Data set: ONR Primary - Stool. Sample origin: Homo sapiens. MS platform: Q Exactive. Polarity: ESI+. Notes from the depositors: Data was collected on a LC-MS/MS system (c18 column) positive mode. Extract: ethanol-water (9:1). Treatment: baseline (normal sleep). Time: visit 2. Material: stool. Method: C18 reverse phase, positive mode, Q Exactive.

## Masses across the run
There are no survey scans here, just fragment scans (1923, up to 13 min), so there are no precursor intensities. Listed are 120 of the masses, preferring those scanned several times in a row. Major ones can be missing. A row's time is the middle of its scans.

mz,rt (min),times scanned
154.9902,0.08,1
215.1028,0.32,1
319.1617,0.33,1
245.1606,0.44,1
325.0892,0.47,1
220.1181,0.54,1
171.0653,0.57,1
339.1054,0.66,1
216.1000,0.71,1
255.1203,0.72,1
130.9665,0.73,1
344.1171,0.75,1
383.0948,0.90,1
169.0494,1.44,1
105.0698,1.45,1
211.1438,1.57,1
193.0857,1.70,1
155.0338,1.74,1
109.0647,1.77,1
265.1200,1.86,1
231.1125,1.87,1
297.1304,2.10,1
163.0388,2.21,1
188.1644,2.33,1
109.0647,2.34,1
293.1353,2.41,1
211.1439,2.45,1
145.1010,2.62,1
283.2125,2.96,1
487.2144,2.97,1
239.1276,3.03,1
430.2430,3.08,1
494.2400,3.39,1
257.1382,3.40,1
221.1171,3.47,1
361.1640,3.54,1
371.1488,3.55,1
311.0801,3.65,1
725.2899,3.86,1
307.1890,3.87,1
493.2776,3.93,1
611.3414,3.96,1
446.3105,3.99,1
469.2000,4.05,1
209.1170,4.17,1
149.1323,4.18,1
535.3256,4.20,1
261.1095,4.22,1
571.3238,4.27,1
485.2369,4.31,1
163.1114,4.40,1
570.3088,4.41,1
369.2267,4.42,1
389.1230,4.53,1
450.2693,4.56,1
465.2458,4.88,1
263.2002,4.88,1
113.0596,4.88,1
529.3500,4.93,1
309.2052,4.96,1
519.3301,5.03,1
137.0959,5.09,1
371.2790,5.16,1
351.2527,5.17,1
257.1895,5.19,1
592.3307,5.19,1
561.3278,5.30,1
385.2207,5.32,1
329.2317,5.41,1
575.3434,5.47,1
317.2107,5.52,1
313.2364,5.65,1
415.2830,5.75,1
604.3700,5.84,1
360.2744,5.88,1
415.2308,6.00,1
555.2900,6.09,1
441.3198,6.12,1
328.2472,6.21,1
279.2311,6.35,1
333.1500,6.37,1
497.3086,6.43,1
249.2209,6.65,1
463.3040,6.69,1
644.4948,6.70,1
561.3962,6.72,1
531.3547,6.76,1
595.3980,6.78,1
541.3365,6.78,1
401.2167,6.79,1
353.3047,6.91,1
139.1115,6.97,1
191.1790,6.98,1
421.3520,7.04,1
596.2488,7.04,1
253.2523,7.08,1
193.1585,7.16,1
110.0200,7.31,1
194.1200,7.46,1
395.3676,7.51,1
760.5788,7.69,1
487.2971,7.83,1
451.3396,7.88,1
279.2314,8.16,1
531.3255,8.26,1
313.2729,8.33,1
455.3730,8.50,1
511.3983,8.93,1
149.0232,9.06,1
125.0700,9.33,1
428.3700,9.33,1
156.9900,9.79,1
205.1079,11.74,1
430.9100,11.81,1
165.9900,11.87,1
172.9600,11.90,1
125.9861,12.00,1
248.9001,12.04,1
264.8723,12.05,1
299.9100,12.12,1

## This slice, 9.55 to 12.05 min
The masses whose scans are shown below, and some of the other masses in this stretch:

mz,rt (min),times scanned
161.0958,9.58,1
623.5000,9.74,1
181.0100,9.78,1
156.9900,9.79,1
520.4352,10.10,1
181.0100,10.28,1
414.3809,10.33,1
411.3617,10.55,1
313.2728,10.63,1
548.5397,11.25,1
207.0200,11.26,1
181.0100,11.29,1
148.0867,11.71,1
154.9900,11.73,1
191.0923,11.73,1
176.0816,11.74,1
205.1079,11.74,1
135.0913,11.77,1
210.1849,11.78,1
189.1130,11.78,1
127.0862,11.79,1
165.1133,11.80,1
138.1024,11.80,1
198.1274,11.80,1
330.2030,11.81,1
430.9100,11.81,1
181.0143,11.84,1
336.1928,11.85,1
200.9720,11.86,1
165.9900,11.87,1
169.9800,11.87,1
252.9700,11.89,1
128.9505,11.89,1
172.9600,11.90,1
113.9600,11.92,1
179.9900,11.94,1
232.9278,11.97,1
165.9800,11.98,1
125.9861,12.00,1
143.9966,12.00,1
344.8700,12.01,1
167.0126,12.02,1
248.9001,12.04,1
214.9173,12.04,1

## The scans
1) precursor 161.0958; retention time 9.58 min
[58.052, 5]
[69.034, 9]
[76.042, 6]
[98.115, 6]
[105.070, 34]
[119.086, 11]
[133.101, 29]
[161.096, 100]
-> Peaks explained: 133.101 C10H13+, 105.070 C8H9+. Ion formula C11H13O+; adduct and structure open.

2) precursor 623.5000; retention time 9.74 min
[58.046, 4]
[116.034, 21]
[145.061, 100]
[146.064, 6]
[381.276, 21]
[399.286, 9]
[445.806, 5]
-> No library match. Candidate ion formulas, none certain: C36H67N2O6+, score 0.20. By mass alone: 145.061 C5H9N2O3+, 116.034 C4H6NO3+.

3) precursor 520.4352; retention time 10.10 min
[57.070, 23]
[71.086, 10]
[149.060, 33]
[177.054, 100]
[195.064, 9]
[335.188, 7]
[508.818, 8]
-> C32H58NO4+; most likely C32H54O4 as [M+NH4]+. No structure assigned.

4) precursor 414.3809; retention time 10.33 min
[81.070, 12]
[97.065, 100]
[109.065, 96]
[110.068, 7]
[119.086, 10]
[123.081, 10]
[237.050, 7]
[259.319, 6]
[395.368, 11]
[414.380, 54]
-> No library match. No confident formula. By mass alone: 123.081 C8H11O+, 119.086 C9H11+, 109.065 C7H9O+, 97.065 C6H9O+, 81.070 C6H9+.

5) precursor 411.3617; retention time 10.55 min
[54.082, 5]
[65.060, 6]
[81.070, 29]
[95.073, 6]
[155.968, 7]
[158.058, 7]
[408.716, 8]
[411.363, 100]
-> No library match. Candidate ion formulas, none certain: C29H47O+, score 0.11. By mass alone: 81.070 C6H9+.

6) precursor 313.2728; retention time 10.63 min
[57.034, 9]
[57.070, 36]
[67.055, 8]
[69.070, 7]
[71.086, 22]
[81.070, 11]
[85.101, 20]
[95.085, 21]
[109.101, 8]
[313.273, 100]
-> Likely the lipid MG 16:0 (C19H38O4, [M+H-H2O]+).

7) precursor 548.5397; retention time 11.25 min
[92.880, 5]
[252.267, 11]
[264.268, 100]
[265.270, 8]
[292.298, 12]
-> [M+H-H2O]+ of Cer 18:1;O2/18:0, C36H71NO3 (rule-based lipid annotation). Double-bond positions are not determined.

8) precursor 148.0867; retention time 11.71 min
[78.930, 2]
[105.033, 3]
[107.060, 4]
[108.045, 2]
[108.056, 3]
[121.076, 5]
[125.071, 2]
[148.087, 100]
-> Assigned product ions: 121.076 C7H9N2+, 107.060 C6H7N2+. Ion formula C8H10N3+; adduct and structure open.

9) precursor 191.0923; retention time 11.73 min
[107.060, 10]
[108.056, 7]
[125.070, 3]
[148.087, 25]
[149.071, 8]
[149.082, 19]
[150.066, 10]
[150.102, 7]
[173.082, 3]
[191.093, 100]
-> Fragment formulas: 149.082 C7H9N4+, 148.087 C8H10N3+. Ion formula C9H11N4O+; adduct and structure open.

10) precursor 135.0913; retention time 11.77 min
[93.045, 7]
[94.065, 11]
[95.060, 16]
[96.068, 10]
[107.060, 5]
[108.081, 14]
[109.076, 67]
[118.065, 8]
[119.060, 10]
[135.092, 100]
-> Ion formula C8H11N2+; adduct and structure open.

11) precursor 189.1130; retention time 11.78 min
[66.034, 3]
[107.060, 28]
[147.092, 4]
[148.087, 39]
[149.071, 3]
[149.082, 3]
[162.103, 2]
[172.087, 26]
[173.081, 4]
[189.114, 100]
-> Peaks explained: 172.087 C10H10N3+, 148.087 C8H10N3+, 107.060 C6H7N2+. Ion formula C10H13N4+; adduct and structure open. Possibly formed in the source.

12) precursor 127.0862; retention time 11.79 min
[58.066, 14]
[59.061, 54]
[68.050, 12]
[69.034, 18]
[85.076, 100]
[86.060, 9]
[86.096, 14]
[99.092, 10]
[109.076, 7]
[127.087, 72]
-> C6H11N2O+; most likely C6H10N2O as [M+H]+. No structure assigned.
Possible structures for C6H10N2O [M+H]+ (probability):
- 2,4-dimethyl-4,5-dihydro-1H-pyrimidin-6-one, CC1=NC(C)CC(=O)N1: 0.45
- 2-methyl-1,4,5,6-tetrahydro-1,3-diazepin-7-one, CC1=NCCCC(=O)N1: 0.06
- something else: 0.49

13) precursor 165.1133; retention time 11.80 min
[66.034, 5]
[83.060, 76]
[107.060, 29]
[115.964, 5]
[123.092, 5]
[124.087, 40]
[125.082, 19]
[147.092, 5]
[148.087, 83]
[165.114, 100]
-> Ion formula C8H13N4+; adduct and structure open.

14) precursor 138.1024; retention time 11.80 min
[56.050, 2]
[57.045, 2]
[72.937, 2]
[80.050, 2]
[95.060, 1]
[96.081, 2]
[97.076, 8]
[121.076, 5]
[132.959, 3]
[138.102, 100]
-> Assigned ions: 121.076 C7H9N2+, 97.076 C5H9N2+, 57.045 C2H5N2+. Ion formula C7H12N3+; adduct and structure open.

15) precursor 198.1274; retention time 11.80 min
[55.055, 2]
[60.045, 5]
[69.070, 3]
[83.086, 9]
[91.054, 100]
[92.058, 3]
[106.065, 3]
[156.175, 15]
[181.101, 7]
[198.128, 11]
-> Ion formula C14H16N+; adduct and structure open. Class: Benzene and substituted derivatives.

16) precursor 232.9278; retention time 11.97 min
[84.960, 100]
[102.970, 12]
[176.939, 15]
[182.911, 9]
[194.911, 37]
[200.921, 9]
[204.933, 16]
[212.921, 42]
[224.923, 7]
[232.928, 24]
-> Reads as inorganic or metal-containing ion.

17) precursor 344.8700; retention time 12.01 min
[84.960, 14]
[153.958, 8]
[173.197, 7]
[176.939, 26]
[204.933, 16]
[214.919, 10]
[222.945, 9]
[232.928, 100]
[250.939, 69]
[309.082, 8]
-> Reads as inorganic or metal-containing ion.

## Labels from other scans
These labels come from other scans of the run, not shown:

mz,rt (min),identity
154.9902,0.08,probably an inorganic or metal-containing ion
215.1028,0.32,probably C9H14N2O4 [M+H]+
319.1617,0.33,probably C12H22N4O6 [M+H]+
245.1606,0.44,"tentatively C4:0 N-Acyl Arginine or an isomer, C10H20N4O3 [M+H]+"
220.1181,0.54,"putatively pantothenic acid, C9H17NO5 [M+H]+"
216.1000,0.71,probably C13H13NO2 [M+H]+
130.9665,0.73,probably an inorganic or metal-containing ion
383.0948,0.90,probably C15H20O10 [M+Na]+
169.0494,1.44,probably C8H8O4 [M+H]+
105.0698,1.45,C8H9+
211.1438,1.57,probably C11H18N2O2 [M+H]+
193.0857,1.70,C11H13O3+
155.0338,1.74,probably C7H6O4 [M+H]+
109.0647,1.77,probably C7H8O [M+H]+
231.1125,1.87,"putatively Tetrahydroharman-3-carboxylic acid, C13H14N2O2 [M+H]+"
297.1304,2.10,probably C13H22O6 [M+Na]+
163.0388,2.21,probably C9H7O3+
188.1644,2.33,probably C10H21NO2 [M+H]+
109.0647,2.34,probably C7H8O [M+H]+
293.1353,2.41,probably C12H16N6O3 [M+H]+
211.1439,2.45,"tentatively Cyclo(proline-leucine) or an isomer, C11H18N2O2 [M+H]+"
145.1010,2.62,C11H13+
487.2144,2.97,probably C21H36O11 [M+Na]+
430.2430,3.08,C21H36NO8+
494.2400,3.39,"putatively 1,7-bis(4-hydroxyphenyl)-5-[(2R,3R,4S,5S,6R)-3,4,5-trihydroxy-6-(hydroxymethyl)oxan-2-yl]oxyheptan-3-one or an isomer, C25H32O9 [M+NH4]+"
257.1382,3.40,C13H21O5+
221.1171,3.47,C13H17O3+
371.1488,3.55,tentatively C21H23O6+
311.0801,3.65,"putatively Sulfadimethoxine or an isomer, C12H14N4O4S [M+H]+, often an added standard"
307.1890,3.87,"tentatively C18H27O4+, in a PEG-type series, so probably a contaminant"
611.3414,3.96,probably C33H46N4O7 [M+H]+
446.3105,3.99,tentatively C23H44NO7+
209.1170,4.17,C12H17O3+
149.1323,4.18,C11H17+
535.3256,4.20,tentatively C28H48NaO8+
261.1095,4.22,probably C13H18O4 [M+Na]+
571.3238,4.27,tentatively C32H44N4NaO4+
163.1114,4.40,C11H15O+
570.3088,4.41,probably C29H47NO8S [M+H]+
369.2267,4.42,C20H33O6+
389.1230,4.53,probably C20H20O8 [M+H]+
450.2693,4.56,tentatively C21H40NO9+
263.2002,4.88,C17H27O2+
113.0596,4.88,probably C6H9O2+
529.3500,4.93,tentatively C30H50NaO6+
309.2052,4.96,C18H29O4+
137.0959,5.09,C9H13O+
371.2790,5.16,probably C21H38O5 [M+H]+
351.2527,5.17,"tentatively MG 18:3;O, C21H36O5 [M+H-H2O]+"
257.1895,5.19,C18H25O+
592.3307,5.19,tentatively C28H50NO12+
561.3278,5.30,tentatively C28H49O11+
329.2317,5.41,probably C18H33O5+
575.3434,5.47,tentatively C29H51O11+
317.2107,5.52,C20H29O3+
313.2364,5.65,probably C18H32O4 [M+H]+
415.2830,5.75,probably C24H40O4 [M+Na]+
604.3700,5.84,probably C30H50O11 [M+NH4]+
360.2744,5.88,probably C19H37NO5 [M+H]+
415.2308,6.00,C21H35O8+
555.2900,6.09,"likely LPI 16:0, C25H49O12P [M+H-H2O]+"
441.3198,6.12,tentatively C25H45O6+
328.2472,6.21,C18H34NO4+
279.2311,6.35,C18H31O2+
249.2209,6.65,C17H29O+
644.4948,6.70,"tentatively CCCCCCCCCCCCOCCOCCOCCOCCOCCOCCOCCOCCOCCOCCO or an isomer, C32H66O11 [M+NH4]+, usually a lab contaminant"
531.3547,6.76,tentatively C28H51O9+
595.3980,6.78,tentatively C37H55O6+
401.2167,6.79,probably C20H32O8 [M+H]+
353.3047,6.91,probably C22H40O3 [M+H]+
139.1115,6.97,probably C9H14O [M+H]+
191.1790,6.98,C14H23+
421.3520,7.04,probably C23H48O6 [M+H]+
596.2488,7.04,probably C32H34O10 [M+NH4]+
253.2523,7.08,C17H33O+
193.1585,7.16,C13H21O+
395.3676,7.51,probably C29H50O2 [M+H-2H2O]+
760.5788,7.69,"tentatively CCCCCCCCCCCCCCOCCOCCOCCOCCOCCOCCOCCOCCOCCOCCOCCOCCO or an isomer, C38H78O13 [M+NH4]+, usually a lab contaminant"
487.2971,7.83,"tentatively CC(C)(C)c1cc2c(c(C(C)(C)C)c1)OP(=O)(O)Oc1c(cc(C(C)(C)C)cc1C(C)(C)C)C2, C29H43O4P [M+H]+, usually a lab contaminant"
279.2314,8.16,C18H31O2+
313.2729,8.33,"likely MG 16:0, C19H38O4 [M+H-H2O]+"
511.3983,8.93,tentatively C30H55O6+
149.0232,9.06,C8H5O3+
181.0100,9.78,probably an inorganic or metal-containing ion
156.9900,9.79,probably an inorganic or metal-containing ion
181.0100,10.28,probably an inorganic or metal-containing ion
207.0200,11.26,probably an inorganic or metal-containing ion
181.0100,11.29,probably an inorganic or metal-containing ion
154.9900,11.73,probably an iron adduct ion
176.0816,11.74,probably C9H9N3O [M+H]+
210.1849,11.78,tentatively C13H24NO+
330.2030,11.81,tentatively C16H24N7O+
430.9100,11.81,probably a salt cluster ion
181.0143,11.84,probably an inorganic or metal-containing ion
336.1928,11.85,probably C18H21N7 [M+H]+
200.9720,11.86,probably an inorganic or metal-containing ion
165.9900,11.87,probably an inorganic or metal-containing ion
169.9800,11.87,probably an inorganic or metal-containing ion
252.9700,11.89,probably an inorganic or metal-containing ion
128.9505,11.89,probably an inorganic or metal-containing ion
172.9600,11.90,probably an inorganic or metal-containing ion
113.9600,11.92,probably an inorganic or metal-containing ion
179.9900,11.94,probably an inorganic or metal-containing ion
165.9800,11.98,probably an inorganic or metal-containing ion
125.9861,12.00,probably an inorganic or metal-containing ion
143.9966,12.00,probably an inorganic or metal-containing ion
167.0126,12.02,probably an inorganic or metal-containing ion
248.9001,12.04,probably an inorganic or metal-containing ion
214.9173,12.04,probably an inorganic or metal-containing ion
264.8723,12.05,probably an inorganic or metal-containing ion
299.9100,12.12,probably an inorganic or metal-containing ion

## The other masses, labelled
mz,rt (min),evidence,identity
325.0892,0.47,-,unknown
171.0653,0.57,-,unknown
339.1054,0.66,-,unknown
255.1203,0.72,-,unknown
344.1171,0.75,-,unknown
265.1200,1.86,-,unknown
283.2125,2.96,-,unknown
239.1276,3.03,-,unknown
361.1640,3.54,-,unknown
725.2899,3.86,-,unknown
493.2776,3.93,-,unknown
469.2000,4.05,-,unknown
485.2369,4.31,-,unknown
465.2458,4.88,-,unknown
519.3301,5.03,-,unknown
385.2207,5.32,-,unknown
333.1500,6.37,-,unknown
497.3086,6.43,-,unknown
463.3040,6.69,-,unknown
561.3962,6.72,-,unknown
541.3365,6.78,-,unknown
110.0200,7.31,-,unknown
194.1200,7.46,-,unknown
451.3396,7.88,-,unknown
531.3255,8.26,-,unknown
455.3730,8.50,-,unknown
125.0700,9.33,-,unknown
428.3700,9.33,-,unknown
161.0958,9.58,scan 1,C11H13O+
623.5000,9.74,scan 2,unknown
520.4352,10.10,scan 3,probably C32H54O4 [M+NH4]+
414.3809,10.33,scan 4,unknown
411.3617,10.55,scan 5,unknown
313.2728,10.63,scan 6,"likely MG 16:0, C19H38O4 [M+H-H2O]+"
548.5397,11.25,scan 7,"Cer 18:1;O2/18:0, C36H71NO3 [M+H-H2O]+"
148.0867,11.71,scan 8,C8H10N3+
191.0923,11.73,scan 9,C9H11N4O+
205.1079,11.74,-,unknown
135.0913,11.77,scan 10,C8H11N2+
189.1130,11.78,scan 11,C10H13N4+
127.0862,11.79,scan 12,probably C6H10N2O [M+H]+
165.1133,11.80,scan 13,C8H13N4+
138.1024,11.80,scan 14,C7H12N3+
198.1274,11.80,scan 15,C14H16N+
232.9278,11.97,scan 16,probably an inorganic or metal-containing ion
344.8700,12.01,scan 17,probably an inorganic or metal-containing ion